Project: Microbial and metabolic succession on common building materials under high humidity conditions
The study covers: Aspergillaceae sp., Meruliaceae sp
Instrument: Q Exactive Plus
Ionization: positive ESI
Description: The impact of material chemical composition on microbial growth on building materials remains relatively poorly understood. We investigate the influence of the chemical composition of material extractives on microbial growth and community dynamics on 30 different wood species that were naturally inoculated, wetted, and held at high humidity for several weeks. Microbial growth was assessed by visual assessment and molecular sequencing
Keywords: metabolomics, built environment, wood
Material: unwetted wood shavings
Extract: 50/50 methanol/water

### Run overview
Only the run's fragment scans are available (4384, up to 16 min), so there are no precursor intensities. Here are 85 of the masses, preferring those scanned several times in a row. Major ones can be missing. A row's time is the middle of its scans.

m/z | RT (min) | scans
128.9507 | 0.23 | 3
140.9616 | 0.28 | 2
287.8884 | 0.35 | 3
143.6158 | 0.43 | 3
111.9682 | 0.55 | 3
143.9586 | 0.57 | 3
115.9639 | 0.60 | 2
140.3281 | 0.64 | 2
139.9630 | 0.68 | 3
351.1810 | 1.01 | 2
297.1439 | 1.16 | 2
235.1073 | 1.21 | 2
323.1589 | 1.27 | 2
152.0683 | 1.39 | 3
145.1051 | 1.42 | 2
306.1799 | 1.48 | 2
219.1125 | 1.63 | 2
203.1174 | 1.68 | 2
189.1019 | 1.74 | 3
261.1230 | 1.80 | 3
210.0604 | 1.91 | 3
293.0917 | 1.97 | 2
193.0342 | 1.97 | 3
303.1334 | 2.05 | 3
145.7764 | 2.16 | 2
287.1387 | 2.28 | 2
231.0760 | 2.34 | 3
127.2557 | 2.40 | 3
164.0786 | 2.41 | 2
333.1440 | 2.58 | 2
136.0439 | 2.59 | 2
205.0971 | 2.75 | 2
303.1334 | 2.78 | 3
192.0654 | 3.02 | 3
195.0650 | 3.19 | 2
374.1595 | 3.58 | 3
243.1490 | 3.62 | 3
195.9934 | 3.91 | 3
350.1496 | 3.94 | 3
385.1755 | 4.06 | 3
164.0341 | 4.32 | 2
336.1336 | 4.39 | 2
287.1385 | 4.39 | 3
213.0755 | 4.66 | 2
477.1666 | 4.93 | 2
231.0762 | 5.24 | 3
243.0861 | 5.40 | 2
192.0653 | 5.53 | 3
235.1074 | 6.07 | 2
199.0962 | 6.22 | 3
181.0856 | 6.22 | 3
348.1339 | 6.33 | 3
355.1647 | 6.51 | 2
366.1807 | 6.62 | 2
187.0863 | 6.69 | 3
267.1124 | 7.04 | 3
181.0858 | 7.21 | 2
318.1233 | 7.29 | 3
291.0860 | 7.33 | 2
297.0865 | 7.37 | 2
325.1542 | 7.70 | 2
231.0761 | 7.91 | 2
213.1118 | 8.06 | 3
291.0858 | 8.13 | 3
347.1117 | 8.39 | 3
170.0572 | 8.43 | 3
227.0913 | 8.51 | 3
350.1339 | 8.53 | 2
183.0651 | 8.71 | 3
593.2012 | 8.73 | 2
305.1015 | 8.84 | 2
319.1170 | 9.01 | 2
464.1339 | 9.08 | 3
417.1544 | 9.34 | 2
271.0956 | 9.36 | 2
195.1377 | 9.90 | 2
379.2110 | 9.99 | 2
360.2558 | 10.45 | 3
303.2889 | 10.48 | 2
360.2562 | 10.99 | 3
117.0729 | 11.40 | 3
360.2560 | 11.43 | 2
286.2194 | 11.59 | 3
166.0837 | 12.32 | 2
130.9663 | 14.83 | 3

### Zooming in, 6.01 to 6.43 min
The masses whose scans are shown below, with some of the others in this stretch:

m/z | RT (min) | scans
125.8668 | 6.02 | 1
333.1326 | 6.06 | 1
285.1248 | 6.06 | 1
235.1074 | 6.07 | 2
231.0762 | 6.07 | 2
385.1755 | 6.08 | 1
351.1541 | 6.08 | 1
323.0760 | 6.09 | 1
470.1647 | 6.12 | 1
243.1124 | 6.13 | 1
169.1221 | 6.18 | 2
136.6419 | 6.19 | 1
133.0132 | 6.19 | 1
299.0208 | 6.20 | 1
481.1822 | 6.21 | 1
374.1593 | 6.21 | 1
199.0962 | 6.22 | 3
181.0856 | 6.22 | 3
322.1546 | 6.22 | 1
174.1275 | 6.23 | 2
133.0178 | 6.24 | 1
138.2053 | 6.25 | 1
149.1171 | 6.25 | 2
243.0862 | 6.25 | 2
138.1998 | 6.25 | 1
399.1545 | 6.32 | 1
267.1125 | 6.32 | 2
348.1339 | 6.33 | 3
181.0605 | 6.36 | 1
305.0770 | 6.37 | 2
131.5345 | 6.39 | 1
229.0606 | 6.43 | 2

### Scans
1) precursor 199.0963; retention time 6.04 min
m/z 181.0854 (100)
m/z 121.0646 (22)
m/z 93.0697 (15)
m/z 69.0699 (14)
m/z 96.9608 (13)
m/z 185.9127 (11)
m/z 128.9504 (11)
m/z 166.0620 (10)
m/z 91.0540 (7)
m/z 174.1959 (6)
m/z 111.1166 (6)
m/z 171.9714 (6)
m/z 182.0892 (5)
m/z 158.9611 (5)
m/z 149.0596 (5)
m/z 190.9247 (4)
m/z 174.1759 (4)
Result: Ion C10H15O4+, likely [M+H]+ of C10H14O4; structure open. Estimated probability 0.97.
Annotated peaks:
- 69.0699 C5H9+
- 91.0540 C7H7+
- 93.0697 C7H9+
- 111.1166 C8H15+
- 121.0646 C8H9O+
- 149.0596 C9H9O2+
- 181.0854 C10H13O3+

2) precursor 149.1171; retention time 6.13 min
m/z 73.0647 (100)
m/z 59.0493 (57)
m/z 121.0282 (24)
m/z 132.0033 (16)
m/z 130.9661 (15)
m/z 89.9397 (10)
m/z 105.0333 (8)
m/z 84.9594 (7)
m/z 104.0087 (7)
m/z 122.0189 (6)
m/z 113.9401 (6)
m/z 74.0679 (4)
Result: Ion C7H17O3+, likely [M+H]+ of C7H16O3; structure open. Estimated probability 0.98. Likely class: Organooxygen compounds.
Annotated peaks:
- 59.0493 C3H7O+
- 73.0647 C4H9O+

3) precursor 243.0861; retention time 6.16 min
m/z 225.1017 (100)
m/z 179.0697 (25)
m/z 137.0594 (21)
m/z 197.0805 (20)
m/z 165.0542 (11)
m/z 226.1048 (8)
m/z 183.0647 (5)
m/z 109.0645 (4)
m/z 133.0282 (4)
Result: Tentative composition C11H15O6+.

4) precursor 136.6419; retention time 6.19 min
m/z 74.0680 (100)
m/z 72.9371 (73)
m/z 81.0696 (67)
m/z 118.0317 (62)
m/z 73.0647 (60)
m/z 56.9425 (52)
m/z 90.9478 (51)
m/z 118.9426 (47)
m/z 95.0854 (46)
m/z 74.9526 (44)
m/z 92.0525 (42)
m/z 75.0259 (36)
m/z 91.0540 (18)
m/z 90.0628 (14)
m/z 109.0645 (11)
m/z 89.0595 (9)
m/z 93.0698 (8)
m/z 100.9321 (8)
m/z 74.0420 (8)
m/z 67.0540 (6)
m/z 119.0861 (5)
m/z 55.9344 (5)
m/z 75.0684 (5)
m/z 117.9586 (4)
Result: No formula scored well. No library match.

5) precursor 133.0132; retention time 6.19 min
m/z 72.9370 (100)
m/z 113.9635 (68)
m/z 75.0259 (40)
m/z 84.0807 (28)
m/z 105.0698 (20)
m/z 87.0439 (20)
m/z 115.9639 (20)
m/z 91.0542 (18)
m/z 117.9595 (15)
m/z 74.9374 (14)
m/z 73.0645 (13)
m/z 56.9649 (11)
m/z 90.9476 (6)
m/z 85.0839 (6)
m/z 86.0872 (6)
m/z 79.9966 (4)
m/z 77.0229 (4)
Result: No formula scored well. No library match.

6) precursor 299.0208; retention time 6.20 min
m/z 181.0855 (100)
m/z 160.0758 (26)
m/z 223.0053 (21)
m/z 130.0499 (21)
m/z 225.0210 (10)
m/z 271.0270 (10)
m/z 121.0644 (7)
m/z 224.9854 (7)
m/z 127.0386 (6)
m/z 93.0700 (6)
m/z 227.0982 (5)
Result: Mass differences fit C2H2O3 to 225.0210. By mass alone: 93.0700 C7H9+. No formula scored well. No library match.

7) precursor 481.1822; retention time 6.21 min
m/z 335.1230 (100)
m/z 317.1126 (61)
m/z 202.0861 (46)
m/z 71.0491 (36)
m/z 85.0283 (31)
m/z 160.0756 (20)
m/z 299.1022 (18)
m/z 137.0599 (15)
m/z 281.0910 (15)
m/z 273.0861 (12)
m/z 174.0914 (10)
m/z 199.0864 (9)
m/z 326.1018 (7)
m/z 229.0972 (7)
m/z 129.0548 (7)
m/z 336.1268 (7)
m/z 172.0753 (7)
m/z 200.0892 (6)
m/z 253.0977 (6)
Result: Mass differences fit C6H10O4 to 335.1230. By mass alone: 137.0599 C8H9O2+, 129.0548 C6H9O3+, 85.0283 C4H5O2+, 71.0491 C4H7O+. No formula scored well. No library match.

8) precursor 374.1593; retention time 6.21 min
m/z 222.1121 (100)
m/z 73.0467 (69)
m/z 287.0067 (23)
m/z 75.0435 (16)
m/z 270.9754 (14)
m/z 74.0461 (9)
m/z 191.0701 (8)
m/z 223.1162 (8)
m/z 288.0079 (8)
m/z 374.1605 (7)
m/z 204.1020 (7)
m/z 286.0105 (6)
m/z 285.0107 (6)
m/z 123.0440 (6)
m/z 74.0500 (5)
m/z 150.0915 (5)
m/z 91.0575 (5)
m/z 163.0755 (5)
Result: Ion C20H24NO6+, likely [M+H]+ of C20H23NO6; structure open. Estimated probability 0.89.
Annotated peaks:
- 75.0435 C3H7O2+
- 123.0440 C7H7O2+
- 150.0915 C9H12NO+
- 163.0755 C10H11O2+
- 191.0701 C11H11O3+
- 204.1020 C12H14NO2+
- 222.1121 C12H16NO3+
- 374.1605 C20H24NO6+ (precursor)

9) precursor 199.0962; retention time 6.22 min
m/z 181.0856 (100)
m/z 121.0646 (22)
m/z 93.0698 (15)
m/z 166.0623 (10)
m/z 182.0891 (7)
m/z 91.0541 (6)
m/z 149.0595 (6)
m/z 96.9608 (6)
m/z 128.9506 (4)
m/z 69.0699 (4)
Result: Ion C10H15O4+, likely [M+H]+ of C10H14O4; structure open. Estimated probability 0.99.
Annotated peaks:
- 69.0699 C5H9+
- 91.0541 C7H7+
- 93.0698 C7H9+
- 121.0646 C8H9O+
- 149.0595 C9H9O2+
- 166.0623 C9H10O3+•
- 181.0856 C10H13O3+

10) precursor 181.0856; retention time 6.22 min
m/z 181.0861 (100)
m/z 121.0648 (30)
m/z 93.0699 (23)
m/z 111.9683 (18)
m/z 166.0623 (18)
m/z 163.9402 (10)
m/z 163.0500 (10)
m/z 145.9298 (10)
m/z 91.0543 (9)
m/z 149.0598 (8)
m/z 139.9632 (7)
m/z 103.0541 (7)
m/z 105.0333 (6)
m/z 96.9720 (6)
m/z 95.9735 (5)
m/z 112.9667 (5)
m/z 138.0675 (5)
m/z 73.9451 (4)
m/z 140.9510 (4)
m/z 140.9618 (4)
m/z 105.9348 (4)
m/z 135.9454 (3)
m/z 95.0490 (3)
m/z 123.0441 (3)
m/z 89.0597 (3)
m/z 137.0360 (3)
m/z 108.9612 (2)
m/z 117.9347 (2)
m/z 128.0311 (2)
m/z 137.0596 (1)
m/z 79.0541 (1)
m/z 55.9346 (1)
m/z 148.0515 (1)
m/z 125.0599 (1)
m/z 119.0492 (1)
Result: Ion formula C10H13O3+; adduct and structure open. Estimated probability 0.98.
Annotated peaks:
- 79.0541 C6H7+
- 89.0597 C4H9O2+
- 91.0543 C7H7+
- 93.0699 C7H9+
- 95.0490 C6H7O+
- 103.0541 C8H7+
- 105.0333 C7H5O+
- 119.0492 C8H7O+
- 121.0648 C8H9O+
- 123.0441 C7H7O2+
- 125.0599 C7H9O2+
- 137.0596 C8H9O2+
- 138.0675 C8H10O2+•
- 149.0598 C9H9O2+
- 166.0623 C9H10O3+•
- 181.0861 C10H13O3+ (precursor)

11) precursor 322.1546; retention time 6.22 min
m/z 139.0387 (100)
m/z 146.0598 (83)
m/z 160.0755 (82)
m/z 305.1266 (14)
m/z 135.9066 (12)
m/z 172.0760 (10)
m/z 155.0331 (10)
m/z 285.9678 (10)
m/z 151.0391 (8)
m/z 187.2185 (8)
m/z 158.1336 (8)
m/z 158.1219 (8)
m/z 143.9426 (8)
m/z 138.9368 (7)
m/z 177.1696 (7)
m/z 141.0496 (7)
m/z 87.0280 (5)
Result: Tentative composition C19H20N3O2+. Estimated probability 0.70.
Annotated peaks:
- 146.0598 C9H8NO+
- 160.0755 C10H10NO+
- 172.0760 C11H10NO+
- 305.1266 C19H17N2O2+

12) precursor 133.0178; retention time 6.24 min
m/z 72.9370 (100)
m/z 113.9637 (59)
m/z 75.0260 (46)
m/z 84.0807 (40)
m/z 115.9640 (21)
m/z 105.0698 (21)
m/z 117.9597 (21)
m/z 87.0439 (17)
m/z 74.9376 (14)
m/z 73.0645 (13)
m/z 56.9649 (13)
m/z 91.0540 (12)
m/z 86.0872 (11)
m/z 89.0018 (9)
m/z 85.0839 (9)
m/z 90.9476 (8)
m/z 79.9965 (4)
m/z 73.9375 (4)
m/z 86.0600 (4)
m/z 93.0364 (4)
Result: By mass alone: 87.0439 C4H7O2+. No formula scored well. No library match.

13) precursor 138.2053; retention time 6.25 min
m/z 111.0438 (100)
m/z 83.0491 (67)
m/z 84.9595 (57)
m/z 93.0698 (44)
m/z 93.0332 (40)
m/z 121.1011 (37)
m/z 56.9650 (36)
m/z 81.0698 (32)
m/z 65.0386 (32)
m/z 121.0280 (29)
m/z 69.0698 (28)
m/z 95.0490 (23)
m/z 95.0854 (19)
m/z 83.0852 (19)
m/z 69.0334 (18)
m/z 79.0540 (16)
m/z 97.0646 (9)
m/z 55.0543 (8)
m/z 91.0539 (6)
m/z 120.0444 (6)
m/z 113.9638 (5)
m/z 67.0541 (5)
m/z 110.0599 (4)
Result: No formula scored well. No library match.

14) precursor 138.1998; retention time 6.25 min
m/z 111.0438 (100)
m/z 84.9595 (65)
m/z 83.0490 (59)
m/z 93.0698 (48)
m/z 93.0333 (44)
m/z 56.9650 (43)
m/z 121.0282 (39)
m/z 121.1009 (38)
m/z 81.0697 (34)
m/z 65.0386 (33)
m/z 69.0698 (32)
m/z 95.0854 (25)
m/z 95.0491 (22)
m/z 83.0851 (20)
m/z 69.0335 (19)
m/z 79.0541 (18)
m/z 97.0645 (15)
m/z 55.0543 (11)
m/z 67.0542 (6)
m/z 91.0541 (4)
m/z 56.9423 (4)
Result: No formula scored well. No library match.

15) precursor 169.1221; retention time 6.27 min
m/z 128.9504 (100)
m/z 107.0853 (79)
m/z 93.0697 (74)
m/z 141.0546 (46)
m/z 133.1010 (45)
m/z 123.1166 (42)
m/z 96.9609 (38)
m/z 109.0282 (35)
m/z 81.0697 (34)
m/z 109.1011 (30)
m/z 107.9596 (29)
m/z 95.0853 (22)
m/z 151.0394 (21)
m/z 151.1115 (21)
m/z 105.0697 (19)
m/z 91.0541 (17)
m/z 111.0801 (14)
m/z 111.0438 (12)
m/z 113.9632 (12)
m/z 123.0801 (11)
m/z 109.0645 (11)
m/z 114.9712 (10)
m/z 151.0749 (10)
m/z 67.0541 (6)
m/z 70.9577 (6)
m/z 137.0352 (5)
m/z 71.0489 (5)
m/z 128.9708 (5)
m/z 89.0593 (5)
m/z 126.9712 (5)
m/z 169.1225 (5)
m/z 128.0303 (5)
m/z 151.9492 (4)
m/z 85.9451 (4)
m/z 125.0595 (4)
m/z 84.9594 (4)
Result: Ion C10H17O2+, likely [M+H]+ of C10H16O2; structure open. Estimated probability 0.93.
Annotated peaks:
- 67.0541 C5H7+
- 71.0489 C4H7O+
- 81.0697 C6H9+
- 91.0541 C7H7+
- 93.0697 C7H9+
- 95.0853 C7H11+
- 105.0697 C8H9+
- 107.0853 C8H11+
- 109.0645 C7H9O+
- 109.1011 C8H13+
- 111.0438 C6H7O2+
- 111.0801 C7H11O+
- 123.0801 C8H11O+
- 123.1166 C9H15+
- 125.0595 C7H9O2+
- 133.1010 C10H13+
- 151.1115 C10H15O+
- 169.1225 C10H17O2+ (precursor)

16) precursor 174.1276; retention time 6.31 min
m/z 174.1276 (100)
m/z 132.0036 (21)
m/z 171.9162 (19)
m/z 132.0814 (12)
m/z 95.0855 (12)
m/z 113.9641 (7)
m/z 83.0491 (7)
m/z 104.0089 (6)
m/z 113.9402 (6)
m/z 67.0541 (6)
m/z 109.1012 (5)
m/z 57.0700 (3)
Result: Tentative composition C12H16N+. This scan alone may not settle the call.

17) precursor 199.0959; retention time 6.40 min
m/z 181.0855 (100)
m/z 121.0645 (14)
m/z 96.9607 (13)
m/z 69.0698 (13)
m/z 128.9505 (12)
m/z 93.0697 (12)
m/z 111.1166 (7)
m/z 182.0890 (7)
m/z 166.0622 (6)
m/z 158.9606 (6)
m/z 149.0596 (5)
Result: Ion C10H15O4+, likely [M+H]+ of C10H14O4; structure open. Estimated probability 0.99.
Annotated peaks:
- 69.0698 C5H9+
- 93.0697 C7H9+
- 111.1166 C8H15+
- 121.0645 C8H9O+
- 149.0596 C9H9O2+
- 181.0855 C10H13O3+

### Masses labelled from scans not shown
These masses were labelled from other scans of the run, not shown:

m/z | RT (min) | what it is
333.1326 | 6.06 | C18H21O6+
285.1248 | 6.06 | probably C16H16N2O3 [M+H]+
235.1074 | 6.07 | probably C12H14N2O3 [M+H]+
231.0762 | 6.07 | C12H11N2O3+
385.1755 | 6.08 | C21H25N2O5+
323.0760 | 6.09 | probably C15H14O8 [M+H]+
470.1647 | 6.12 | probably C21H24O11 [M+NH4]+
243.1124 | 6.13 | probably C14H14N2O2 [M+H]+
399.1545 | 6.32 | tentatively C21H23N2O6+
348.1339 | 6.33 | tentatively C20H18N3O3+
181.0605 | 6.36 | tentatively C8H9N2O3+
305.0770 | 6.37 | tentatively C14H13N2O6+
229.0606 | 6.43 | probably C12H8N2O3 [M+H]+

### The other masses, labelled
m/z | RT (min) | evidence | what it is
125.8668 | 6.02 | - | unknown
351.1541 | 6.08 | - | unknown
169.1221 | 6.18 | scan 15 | probably C10H16O2 [M+H]+
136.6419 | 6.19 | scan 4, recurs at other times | unknown (perhaps background, or a peak's tail)
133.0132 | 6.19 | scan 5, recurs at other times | unknown (perhaps background, or a peak's tail)
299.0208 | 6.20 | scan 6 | unknown
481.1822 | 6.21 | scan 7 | unknown
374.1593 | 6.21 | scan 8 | probably C20H23NO6 [M+H]+
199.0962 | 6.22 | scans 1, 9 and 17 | probably C10H14O4 [M+H]+
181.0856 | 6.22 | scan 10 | C10H13O3+
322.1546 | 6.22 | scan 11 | tentatively C19H20N3O2+
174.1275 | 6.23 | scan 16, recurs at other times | tentatively C12H16N+ (perhaps background, or a peak's tail)
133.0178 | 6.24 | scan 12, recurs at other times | unknown (perhaps background, or a peak's tail)
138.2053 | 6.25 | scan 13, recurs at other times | unknown (perhaps background, or a peak's tail)
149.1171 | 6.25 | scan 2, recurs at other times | probably C7H16O3 [M+H]+ (perhaps background, or a peak's tail)
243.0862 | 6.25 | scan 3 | tentatively C11H15O6+
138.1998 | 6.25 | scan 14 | unknown
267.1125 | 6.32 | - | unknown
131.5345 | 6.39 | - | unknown